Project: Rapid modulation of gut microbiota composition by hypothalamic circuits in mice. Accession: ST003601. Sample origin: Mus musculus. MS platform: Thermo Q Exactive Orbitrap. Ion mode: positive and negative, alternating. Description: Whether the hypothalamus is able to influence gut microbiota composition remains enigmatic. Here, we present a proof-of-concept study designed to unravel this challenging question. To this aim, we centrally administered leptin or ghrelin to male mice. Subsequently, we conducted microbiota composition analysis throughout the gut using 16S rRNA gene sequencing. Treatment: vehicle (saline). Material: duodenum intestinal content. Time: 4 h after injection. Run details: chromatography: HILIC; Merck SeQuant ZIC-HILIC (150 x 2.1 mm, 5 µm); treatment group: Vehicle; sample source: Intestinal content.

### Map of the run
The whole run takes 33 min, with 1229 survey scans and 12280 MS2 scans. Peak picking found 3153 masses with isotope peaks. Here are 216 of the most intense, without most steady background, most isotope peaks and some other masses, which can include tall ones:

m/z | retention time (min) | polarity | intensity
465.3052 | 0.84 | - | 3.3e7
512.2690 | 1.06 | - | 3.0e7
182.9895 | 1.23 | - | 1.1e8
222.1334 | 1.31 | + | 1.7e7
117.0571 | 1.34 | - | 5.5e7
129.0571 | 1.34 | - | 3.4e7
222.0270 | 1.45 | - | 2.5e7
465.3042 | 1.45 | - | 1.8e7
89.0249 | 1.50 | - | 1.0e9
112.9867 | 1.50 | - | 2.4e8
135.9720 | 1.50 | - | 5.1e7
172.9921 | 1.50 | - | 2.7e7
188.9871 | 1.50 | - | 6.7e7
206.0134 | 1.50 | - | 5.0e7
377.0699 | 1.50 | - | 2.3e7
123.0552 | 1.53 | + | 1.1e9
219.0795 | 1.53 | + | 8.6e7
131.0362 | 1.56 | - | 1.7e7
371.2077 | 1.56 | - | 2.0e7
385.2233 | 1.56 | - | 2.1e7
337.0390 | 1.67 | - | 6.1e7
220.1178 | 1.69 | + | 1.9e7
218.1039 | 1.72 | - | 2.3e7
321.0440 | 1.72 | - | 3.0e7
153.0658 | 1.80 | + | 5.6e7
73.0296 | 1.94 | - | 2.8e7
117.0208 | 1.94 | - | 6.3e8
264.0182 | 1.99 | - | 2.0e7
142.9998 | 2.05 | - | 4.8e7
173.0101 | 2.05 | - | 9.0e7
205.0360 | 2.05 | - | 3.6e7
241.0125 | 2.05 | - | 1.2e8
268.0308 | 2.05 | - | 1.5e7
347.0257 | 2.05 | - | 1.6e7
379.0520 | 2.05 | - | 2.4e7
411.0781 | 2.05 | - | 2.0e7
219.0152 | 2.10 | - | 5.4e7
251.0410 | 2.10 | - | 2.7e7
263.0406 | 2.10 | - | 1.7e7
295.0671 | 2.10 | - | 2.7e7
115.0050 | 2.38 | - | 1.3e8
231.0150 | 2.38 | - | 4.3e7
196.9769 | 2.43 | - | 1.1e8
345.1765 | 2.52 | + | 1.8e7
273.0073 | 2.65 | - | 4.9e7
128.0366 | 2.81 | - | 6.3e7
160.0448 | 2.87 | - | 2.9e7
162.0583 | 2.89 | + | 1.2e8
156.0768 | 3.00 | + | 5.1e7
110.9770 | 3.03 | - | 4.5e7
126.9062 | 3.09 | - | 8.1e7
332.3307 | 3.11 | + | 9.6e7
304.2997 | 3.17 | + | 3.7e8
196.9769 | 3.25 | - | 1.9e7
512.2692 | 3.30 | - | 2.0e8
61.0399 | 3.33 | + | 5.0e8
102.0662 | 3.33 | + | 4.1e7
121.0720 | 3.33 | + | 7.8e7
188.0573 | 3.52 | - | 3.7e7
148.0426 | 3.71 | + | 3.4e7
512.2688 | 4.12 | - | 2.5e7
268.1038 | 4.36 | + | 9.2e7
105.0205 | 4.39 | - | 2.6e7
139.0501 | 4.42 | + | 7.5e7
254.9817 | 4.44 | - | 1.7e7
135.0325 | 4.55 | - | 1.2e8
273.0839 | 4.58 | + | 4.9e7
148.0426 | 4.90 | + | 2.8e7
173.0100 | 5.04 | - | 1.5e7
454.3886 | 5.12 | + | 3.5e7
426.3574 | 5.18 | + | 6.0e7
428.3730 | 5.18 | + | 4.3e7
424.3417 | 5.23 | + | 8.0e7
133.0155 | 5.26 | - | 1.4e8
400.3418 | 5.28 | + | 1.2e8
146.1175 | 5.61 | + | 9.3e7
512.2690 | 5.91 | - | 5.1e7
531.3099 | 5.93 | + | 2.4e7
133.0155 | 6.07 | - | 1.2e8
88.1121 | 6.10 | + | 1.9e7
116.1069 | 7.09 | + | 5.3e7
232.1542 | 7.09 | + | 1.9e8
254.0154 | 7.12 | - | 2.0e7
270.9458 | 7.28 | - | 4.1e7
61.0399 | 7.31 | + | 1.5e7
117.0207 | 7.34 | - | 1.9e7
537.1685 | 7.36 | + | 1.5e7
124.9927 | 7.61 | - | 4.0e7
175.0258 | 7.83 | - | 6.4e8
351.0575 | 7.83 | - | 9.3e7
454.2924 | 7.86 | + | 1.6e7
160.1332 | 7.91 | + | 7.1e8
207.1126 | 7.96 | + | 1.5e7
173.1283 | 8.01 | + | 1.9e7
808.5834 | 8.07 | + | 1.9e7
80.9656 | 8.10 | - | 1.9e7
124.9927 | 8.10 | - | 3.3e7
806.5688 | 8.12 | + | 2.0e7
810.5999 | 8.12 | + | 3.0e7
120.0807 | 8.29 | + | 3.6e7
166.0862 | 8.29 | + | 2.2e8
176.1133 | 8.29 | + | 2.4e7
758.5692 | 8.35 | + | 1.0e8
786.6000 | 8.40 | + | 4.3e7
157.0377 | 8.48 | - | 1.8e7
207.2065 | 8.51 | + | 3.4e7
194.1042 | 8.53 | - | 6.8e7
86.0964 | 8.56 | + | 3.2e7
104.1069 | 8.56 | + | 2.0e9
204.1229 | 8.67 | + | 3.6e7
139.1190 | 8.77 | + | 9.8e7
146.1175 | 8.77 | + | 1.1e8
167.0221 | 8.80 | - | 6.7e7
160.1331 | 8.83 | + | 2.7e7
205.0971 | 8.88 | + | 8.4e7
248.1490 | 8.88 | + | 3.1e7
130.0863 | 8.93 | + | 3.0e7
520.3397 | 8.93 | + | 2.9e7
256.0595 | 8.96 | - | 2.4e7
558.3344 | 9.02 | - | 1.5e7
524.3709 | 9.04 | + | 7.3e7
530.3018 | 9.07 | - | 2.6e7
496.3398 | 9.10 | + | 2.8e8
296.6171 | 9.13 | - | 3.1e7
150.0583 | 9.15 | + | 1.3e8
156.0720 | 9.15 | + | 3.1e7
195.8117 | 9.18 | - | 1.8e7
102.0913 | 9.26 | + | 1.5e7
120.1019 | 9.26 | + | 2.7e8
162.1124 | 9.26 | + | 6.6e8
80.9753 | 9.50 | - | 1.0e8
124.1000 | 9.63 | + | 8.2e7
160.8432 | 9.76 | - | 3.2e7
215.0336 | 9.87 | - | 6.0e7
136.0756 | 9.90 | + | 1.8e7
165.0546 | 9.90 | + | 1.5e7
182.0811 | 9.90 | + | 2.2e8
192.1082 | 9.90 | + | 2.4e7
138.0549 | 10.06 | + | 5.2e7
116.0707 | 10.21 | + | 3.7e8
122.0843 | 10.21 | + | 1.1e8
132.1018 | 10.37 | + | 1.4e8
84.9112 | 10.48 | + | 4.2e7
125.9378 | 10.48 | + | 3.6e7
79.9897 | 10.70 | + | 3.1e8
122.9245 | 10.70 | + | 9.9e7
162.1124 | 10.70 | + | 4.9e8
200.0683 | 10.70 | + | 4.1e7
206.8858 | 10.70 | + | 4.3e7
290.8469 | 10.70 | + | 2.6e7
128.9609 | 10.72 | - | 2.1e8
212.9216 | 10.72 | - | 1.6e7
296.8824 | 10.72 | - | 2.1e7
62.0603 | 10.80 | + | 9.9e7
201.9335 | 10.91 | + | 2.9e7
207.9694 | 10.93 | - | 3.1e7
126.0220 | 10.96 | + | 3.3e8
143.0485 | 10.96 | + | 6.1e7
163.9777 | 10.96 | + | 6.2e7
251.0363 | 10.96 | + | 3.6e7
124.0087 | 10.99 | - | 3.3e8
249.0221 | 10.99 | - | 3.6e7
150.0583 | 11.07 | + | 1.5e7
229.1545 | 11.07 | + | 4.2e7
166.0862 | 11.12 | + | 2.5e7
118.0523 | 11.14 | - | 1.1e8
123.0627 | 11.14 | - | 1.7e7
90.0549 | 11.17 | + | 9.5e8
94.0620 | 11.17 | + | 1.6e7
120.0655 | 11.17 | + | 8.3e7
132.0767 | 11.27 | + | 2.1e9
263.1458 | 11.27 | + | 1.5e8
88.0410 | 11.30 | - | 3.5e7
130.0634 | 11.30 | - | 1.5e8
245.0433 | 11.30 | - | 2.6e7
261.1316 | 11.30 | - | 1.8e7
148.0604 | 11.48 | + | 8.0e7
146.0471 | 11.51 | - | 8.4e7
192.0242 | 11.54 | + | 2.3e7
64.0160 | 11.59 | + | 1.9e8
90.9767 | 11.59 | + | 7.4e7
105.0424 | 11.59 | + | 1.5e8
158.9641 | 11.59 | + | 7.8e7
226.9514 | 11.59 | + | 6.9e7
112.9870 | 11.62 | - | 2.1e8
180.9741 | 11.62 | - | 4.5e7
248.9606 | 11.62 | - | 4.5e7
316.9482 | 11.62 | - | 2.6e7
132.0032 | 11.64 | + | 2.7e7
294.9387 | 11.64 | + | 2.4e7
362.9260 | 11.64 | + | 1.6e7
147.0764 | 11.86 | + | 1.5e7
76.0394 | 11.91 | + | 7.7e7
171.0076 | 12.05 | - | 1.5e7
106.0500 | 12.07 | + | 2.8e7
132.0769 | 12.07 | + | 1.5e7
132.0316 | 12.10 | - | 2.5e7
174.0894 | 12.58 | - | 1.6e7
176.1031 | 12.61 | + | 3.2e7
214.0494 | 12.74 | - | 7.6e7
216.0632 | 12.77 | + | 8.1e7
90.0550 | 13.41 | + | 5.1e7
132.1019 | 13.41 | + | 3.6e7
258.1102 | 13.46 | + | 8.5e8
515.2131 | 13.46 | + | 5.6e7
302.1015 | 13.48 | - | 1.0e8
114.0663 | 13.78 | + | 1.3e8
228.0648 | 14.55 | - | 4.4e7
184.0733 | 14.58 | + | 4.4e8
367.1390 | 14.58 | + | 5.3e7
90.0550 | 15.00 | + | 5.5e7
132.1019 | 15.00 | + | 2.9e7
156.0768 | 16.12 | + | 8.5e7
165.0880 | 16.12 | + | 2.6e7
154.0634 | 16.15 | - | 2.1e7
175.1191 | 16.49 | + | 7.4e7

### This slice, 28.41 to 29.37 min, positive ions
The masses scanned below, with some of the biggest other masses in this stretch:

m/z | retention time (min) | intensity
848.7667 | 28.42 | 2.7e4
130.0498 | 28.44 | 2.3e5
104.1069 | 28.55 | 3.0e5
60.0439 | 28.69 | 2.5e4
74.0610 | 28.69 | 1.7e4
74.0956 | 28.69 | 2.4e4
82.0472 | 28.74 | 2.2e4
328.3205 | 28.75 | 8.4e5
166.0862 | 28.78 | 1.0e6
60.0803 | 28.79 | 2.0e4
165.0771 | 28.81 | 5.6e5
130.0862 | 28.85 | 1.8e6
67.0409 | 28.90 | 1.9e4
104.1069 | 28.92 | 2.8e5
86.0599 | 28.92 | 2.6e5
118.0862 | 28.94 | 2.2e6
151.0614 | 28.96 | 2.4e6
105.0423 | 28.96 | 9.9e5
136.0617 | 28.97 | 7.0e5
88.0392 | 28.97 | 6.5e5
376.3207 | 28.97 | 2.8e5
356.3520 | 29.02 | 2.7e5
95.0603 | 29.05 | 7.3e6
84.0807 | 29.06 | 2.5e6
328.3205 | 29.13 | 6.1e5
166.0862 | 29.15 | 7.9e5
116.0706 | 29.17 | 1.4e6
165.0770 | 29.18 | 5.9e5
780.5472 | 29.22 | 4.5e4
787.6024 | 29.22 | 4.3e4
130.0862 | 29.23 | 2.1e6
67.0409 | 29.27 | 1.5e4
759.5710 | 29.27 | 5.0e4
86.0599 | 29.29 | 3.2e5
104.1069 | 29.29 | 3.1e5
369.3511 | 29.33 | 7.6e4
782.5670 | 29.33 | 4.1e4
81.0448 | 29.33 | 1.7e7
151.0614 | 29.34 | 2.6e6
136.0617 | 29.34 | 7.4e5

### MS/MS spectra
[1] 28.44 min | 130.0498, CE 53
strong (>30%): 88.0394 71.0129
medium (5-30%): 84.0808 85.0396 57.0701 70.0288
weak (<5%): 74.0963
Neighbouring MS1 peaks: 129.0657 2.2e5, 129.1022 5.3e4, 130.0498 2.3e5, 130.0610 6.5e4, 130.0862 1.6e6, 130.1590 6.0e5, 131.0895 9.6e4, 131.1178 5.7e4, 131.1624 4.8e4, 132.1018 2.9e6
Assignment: Ion C5H8NO3+, likely [M+H]+ of C5H7NO3; structure open. Confidence 0.88. The spectrum may be mixed.
Fragment ions: 70.0288: C3H4NO+; 71.0129: C3H3O2+; 88.0394: C3H6NO2+

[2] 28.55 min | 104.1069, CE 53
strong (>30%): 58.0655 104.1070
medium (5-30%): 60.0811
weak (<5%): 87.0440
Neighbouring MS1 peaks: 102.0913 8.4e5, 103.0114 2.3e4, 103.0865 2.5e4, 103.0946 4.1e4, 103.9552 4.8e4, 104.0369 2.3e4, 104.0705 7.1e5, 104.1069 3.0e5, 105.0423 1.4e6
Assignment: [M]+ of C5H14NO; a weak lead is Choline, C[N+](C)(C)CCO or something close to it. Confidence 0.62. Class: Organonitrogen compounds. The spectrum may be mixed.
Fragment ions: 58.0655: C3H8N+; 60.0811: C3H10N+; 104.1070: C5H14NO+ precursor
Ranked candidates for C5H14NO [M]+: Choline, C[N+](C)(C)CCO (0.46); other (0.54)

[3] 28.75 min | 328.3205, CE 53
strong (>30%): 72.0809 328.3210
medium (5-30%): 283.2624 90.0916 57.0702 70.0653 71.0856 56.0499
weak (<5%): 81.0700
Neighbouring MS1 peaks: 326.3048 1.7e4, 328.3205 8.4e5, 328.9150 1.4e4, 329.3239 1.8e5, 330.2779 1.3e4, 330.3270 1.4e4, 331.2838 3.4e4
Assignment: Ion C20H42NO2+, likely [M+H]+ of C20H41NO2; structure open. Confidence 0.96. Class: Fatty Acyls.
Fragment ions: 56.0499: C3H6N+; 57.0702: C4H9+; 70.0653: C4H8N+; 71.0856: C5H11+; 72.0809: C4H10N+; 81.0700: C6H9+; 90.0916: C4H12NO+; 328.3210: C20H42NO2+ precursor
Ranked candidates for C20H41NO2 [M+H]+: 2-(dimethylamino)ethyl hexadecanoate, CCCCCCCCCCCCCCCC(=O)OCCN(C)C (0.16); 1-(dimethylamino)ethyl hexadecanoate, CCCCCCCCCCCCCCCC(=O)OC(C)N(C)C (0.09); other (0.75)

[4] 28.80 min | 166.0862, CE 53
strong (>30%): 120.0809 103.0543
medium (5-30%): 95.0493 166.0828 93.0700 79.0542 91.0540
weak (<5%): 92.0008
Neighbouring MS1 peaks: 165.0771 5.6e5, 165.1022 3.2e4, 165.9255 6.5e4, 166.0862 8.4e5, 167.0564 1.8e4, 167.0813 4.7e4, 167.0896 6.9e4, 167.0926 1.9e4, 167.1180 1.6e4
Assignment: Phenylalanine, C9H11NO2, [M+H]+, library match (level 2). SMILES NC(Cc1ccccc1)C(=O)O. Compound class: Organic acids and derivatives > Carboxylic acids and derivatives.
Fragment ions: 79.0542: C6H7+; 91.0540: C7H7+ benzyl/tropylium; 93.0700: C7H9+; 95.0493: C6H7O+; 103.0543: C8H7+; 120.0809: C8H10N+ phenylalanine immonium

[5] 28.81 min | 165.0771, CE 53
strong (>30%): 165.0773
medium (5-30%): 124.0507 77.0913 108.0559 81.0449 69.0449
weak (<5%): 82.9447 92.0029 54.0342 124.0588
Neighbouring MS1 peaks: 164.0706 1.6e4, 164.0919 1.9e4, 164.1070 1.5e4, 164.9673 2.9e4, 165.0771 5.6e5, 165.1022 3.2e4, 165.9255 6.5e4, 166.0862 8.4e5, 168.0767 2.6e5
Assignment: Composition C7H9N4O+; not identified further. Confidence 1.00. Class: Imidazopyrimidines.
Fragment ions: 54.0342: C3H4N+; 69.0449: C3H5N2+; 81.0449: C4H5N2+; 108.0559: C5H6N3+; 124.0507: C5H6N3O+; 165.0773: C7H9N4O+ precursor

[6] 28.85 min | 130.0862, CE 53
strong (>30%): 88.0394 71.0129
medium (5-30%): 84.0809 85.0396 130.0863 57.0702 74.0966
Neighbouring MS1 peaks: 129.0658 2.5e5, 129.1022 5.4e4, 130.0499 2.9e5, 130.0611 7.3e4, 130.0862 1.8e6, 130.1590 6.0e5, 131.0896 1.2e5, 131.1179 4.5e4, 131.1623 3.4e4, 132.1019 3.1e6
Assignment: Ion C6H12NO2+, likely [M+H]+ of C6H11NO2; structure open. Confidence 0.95.
Fragment ions: 57.0702: C4H9+; 71.0129: C3H3O2+; 74.0966: C4H12N+; 84.0809: C5H10N+; 88.0394: C3H6NO2+; 130.0863: C6H12NO2+ precursor
Ranked candidates for C6H11NO2 [M+H]+: CC(C)NC(=O)C=CO (in silico) (0.09); 3-propoxyprop-2-enamide, CCCOC=CC(N)=O (0.03); 3-hydroxy-N-propylprop-2-enamide, CCCNC(=O)C=CO (0.03); other (0.85)

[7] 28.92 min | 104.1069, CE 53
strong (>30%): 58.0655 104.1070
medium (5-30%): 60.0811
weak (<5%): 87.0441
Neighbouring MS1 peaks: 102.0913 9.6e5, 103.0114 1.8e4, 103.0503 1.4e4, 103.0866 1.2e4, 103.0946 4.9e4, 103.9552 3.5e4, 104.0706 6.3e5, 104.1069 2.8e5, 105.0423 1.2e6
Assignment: Composition C5H14NO+; not identified further. Confidence 1.00. Class: Organonitrogen compounds.
Fragment ions: 58.0655: C3H8N+; 60.0811: C3H10N+; 104.1070: C5H14NO+ precursor

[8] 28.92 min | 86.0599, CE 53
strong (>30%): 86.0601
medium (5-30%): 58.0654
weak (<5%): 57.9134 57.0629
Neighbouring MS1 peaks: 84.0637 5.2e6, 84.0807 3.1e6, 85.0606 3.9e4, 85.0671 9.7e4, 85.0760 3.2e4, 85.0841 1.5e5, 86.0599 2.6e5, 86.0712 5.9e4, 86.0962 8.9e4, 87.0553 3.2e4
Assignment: Composition C4H8NO+; not identified further. Confidence 0.95.
Fragment ions: 58.0654: C3H8N+; 86.0601: C4H8NO+ precursor
Ranked candidates for C4H7NO [M+H]+: 1,3-dimethylaziridin-2-one, CC1C(=O)N1C (0.12); 3-ethylaziridin-2-one, CCC1NC1=O (0.04); other (0.84)

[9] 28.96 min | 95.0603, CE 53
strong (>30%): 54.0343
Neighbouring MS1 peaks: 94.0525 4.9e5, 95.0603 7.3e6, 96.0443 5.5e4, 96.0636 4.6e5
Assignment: Composition C5H7N2+; not identified further. May be an in-source fragment. Confidence 1.00.
Fragment ions: 54.0343: C3H4N+

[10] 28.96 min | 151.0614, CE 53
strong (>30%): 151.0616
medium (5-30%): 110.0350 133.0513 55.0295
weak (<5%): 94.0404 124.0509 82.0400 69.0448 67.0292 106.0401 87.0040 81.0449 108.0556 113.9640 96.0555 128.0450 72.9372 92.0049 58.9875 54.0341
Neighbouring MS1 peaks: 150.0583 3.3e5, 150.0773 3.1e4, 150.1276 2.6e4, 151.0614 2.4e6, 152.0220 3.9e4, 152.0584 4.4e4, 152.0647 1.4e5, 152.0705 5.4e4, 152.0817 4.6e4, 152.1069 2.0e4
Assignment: Composition C6H7N4O+; not identified further. Confidence 1.00.
Fragment ions: 54.0341: C3H4N+; 55.0295: C2H3N2+; 67.0292: C3H3N2+; 69.0448: C3H5N2+; 81.0449: C4H5N2+; 82.0400: C3H4N3+; 94.0404: C4H4N3+; 96.0555: C4H6N3+; 106.0401: C5H4N3+; 108.0556: C5H6N3+; 110.0350: C4H4N3O+; 124.0509: C5H6N3O+; 133.0513: C6H5N4+; 151.0616: C6H7N4O+ precursor

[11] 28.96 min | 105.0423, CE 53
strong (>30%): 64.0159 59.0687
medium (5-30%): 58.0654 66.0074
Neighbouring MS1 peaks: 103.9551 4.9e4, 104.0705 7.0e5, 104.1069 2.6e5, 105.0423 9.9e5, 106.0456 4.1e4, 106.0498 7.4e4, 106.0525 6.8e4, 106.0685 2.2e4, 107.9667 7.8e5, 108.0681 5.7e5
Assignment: Composition C4H6N2Na+; not identified further. This ion alone may not settle the call. Confidence 0.98.
Fragment ions: 64.0159: C2H3NNa+

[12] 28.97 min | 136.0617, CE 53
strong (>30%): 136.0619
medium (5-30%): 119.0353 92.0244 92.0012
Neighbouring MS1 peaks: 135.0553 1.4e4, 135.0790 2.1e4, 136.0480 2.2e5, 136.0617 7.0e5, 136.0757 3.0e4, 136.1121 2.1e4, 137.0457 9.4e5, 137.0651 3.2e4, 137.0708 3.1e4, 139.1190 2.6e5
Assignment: Composition C5H6N5+; not identified further. Confidence 1.00.
Fragment ions: 92.0244: C4H2N3+; 119.0353: C5H3N4+; 136.0619: C5H6N5+ precursor

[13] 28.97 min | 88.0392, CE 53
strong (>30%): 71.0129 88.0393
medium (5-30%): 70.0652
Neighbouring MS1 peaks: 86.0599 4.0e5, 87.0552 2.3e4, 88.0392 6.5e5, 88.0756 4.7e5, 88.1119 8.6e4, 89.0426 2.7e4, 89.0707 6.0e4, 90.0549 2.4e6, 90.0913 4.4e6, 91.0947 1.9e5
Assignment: Composition C3H6NO2+; not identified further. Confidence 1.00.
Fragment ions: 71.0129: C3H3O2+; 88.0393: C3H6NO2+ precursor

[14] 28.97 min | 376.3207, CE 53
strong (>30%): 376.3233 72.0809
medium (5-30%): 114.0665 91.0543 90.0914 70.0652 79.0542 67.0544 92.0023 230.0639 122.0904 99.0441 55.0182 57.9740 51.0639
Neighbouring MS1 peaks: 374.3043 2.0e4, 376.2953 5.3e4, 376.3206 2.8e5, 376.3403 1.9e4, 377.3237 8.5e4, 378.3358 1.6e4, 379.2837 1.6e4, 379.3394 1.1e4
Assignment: Ion C24H42NO2+, likely [M+H]+ of C24H41NO2; structure open. Confidence 0.92. Class: Fatty Acyls.
Fragment ions: 55.0182: C3H3O+; 67.0544: C5H7+; 70.0652: C4H8N+; 72.0809: C4H10N+; 79.0542: C6H7+; 90.0914: C4H12NO+; 91.0543: C7H7+; 99.0441: C5H7O2+; 376.3233: C24H42NO2+ precursor
Ranked candidates for C24H41NO2 [M+H]+: CCCCCC=CCC=CCC=CCC=CCCCC(=O)OCCN(C)C (0.46); CCCCCCC#CC1CCCC1CC=CCCCC(=O)OCCN(C)C (0.09); N-(4-hydroxybutyl)icosa-5,8,11,14-tetraenamide, CCCCCC=CCC=CCC=CCC=CCCCC(=O)NCCCCO (0.08); other (0.37)

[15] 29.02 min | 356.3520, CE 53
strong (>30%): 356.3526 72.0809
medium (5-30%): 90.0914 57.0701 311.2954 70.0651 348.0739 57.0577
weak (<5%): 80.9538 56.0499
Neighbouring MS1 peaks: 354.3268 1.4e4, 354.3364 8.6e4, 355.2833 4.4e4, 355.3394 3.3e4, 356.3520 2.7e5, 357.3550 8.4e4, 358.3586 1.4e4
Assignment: Ion C22H46NO2+, likely [M+H]+ of C22H45NO2; structure open. Confidence 0.99.
Fragment ions: 56.0499: C3H6N+; 57.0701: C4H9+; 70.0651: C4H8N+; 72.0809: C4H10N+; 90.0914: C4H12NO+; 311.2954: C20H39O2+; 356.3526: C22H46NO2+ precursor
Ranked candidates for C22H45NO2 [M+H]+: 2-(dimethylamino)ethyl octadecanoate, CCCCCCCCCCCCCCCCCC(=O)OCCN(C)C (0.28); 1-(dimethylamino)ethyl octadecanoate, CCCCCCCCCCCCCCCCCC(=O)OC(C)N(C)C (0.04); other (0.68)

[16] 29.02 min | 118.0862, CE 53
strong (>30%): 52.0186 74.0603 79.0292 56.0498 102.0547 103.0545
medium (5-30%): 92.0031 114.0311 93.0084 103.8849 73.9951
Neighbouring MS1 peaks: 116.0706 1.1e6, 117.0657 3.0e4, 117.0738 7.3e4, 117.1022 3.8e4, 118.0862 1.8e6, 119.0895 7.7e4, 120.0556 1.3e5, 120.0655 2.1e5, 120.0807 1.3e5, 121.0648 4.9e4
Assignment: Composition C5H12NO2+; not identified further. Confidence 0.99.
Fragment ions: 52.0186: C3H2N+; 56.0498: C3H6N+; 74.0603: C3H8NO+; 102.0547: C4H8NO2+

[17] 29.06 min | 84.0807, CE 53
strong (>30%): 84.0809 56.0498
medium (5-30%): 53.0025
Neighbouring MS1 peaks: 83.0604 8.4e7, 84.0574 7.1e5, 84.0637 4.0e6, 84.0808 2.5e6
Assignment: Composition C5H10N+; not identified further. May be an in-source fragment. Confidence 1.00.
Fragment ions: 56.0498: C3H6N+; 84.0809: C5H10N+ precursor

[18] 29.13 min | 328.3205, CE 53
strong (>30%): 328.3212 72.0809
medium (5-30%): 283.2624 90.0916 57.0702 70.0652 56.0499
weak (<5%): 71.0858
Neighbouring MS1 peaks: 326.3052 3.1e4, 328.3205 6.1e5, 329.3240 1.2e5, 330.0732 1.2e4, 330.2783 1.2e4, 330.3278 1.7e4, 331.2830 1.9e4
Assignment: Ion C20H42NO2+, likely [M+H]+ of C20H41NO2; structure open. Confidence 0.97. Class: Fatty Acyls.
Fragment ions: 56.0499: C3H6N+; 57.0702: C4H9+; 70.0652: C4H8N+; 71.0858: C5H11+; 72.0809: C4H10N+; 90.0916: C4H12NO+; 328.3212: C20H42NO2+ precursor
Ranked candidates for C20H41NO2 [M+H]+: 2-(dimethylamino)ethyl hexadecanoate, CCCCCCCCCCCCCCCC(=O)OCCN(C)C (0.16); 1-(dimethylamino)ethyl hexadecanoate, CCCCCCCCCCCCCCCC(=O)OC(C)N(C)C (0.09); other (0.75)

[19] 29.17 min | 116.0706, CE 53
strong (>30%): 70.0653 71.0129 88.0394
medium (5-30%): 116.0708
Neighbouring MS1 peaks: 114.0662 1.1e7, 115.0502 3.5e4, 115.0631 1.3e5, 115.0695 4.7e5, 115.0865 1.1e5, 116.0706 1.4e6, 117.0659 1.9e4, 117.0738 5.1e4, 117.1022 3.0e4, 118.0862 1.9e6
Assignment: Ion C5H10NO2+, likely [M+H]+ of C5H9NO2; structure open. Confidence 0.97.
Fragment ions: 70.0653: C4H8N+; 71.0129: C3H3O2+; 88.0394: C3H6NO2+; 116.0708: C5H10NO2+ precursor

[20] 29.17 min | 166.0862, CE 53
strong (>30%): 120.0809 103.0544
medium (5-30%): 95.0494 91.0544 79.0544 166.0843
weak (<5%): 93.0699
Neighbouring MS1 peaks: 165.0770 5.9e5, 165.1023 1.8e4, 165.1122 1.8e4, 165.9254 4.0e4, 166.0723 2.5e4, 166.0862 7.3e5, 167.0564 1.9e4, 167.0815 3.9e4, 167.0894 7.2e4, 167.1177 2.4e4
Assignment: Level 2: Phenylalanine | C9H11NO2 | [M+H]+ | NC(Cc1ccccc1)C(=O)O.
Fragment ions: 79.0544: C6H7+; 91.0544: C7H7+ benzyl/tropylium; 93.0699: C7H9+; 95.0494: C6H7O+; 103.0544: C8H7+; 120.0809: C8H10N+ phenylalanine immonium

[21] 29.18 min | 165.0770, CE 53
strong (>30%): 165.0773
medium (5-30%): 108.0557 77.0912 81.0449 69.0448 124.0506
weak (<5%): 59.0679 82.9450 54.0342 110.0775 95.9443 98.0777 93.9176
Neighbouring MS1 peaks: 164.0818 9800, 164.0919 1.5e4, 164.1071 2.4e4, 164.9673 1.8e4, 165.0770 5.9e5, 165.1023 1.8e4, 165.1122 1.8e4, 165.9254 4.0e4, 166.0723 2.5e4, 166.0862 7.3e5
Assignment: Ion formula probably C7H9N4O+. Confidence 0.84. Class: Imidazopyrimidines.
Fragment ions: 54.0342: C3H4N+; 69.0448: C3H5N2+; 81.0449: C4H5N2+; 108.0557: C5H6N3+; 124.0506: C5H6N3O+; 165.0773: C7H9N4O+ precursor

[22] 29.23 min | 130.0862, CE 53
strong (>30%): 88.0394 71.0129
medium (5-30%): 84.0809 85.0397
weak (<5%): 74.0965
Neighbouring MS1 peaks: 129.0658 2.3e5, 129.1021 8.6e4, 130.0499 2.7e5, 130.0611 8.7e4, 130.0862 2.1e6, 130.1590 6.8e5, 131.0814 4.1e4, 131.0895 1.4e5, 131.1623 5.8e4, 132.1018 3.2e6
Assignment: Ion C6H12NO2+, likely [M+H]+ of C6H11NO2; structure open. Confidence 0.95.
Fragment ions: 71.0129: C3H3O2+; 74.0965: C4H12N+; 84.0809: C5H10N+; 88.0394: C3H6NO2+
Ranked candidates for C6H11NO2 [M+H]+: CC(C)NC(=O)C=CO (in silico) (0.09); 3-propoxyprop-2-enamide, CCCOC=CC(N)=O (0.03); 3-hydroxy-N-propylprop-2-enamide, CCCNC(=O)C=CO (0.03); other (0.85)

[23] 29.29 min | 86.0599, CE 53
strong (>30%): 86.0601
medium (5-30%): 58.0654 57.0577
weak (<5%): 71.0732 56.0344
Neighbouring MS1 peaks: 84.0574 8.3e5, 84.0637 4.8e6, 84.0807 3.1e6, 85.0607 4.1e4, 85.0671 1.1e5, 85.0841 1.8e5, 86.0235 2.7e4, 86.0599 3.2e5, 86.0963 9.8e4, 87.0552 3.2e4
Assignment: Composition C4H8NO+; not identified further. Confidence 0.97.
Fragment ions: 58.0654: C3H8N+; 86.0601: C4H8NO+ precursor
Ranked candidates: 1,3-dimethylaziridin-2-one, CC1C(=O)N1C as [M+H]+ (0.20); 3-ethylaziridin-2-one, CCC1NC1=O as [M+H]+ (0.05); 1,1-dimethylaziridin-1-ium-2-one, C[N+]1(C)CC1=O as [M]+ (0.05); 2-methyliminopropanal, CN=C(C)C=O as [M+H]+ (0.04); other (0.66)

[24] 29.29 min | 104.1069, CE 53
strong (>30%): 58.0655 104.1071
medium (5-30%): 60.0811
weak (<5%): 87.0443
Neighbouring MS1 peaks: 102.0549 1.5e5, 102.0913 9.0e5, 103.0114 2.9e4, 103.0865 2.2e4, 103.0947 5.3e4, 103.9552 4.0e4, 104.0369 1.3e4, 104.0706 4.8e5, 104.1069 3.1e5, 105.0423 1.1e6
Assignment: Composition C5H14NO+; not identified further. Confidence 1.00. Class: Organonitrogen compounds.
Fragment ions: 58.0655: C3H8N+; 60.0811: C3H10N+; 104.1071: C5H14NO+ precursor

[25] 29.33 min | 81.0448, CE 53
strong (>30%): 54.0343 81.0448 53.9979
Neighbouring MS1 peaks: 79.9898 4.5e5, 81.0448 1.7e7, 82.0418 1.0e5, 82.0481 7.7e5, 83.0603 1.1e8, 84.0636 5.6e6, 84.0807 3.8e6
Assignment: Ion C4H5N2+, likely [M+H]+ of C4H4N2; structure open. Confidence 0.90.
Fragment ions: 54.0343: C3H4N+; 81.0448: C4H5N2+ precursor

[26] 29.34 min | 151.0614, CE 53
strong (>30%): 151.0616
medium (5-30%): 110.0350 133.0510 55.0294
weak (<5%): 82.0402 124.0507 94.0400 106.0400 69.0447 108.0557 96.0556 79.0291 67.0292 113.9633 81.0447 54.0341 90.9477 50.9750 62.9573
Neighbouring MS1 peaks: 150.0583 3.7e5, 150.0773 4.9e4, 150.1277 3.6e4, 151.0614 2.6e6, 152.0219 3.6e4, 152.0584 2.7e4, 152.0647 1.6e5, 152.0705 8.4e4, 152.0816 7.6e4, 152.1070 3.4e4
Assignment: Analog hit: Hypoxanthine | O=c1[nH]cnc2[nH]cnc12 | [M+H]+ | delta +14.0157 | +CH2. Ion C6H7N4O+, neutral C6H6N4O. The formula is firmer than the structure.
Fragment ions: 54.0341: C3H4N+; 55.0294: C2H3N2+; 67.0292: C3H3N2+; 69.0447: C3H5N2+; 79.0291: C4H3N2+; 81.0447: C4H5N2+; 82.0402: C3H4N3+; 94.0400: C4H4N3+; 96.0556: C4H6N3+; 106.0400: C5H4N3+; 108.0557: C5H6N3+; 110.0350: C4H4N3O+; 124.0507: C5H6N3O+; 133.0510: C6H5N4+; 151.0616: C6H7N4O+ precursor

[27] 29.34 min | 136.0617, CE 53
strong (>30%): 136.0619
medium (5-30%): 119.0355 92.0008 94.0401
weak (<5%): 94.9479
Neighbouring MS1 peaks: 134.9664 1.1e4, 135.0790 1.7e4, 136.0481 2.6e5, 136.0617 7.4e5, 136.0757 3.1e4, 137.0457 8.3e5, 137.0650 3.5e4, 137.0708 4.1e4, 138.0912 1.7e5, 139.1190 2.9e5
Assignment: Composition C5H6N5+; not identified further. Confidence 1.00. Class: Imidazopyrimidines.
Fragment ions: 94.0401: C4H4N3+; 119.0355: C5H3N4+; 136.0619: C5H6N5+ precursor

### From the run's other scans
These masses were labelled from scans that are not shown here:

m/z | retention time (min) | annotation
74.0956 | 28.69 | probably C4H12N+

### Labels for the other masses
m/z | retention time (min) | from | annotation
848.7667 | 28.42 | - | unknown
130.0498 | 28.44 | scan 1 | probably C5H7NO3 [M+H]+ (the spectrum may be mixed)
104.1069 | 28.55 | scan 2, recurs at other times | tentatively Choline or an isomer, C5H14NO [M]+ (the spectrum may be mixed) (perhaps background, or a peak's tail)
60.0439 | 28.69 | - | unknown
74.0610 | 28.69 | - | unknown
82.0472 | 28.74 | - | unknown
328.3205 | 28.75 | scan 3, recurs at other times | probably C20H41NO2 [M+H]+ (perhaps background, or a peak's tail)
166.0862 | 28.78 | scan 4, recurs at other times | putatively Phenylalanine, C9H11NO2 [M+H]+ (perhaps background, or a peak's tail)
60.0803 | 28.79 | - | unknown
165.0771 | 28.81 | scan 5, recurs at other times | C7H9N4O+ (perhaps background, or a peak's tail)
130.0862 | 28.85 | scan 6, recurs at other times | probably C6H11NO2 [M+H]+ (perhaps background, or a peak's tail)
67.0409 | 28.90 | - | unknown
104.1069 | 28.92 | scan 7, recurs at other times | C5H14NO+ (perhaps background, or a peak's tail)
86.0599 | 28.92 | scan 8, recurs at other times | C4H8NO+ (perhaps background, or a peak's tail)
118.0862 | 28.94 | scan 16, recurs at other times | C5H12NO2+ (perhaps background, or a peak's tail)
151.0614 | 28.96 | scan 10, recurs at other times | C6H7N4O+ (perhaps background, or a peak's tail)
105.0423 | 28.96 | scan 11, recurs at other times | probably C4H6N2Na+ (perhaps background, or a peak's tail)
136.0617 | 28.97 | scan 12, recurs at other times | C5H6N5+ (perhaps background, or a peak's tail)
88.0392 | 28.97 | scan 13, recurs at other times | C3H6NO2+ (perhaps background, or a peak's tail)
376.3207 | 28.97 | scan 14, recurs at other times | probably C24H41NO2 [M+H]+ (perhaps background, or a peak's tail)
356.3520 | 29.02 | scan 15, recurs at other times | probably C22H45NO2 [M+H]+ (perhaps background, or a peak's tail)
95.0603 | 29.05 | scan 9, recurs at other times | C5H7N2+ (perhaps background, or a peak's tail)
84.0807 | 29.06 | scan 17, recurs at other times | C5H10N+ (perhaps background, or a peak's tail)
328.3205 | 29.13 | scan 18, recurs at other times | probably C20H41NO2 [M+H]+ (perhaps background, or a peak's tail)
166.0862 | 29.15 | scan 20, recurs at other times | putatively Phenylalanine, C9H11NO2 [M+H]+ (perhaps background, or a peak's tail)
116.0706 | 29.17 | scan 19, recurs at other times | probably C5H9NO2 [M+H]+ (perhaps background, or a peak's tail)
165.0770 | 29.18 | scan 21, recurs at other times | tentatively C7H9N4O+ (perhaps background, or a peak's tail)
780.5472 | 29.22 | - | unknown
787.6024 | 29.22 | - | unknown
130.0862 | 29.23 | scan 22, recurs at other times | probably C6H11NO2 [M+H]+ (perhaps background, or a peak's tail)
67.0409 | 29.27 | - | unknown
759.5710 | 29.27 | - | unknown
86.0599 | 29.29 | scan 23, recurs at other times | C4H8NO+ (perhaps background, or a peak's tail)
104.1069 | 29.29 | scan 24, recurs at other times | C5H14NO+ (perhaps background, or a peak's tail)
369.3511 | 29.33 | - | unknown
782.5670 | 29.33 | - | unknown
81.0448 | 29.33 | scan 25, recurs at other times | probably C4H4N2 [M+H]+ (perhaps background, or a peak's tail)
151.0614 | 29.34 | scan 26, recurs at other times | probably C6H6N4O [M+H]+ (perhaps background, or a peak's tail)
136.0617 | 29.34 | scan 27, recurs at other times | C5H6N5+ (perhaps background, or a peak's tail)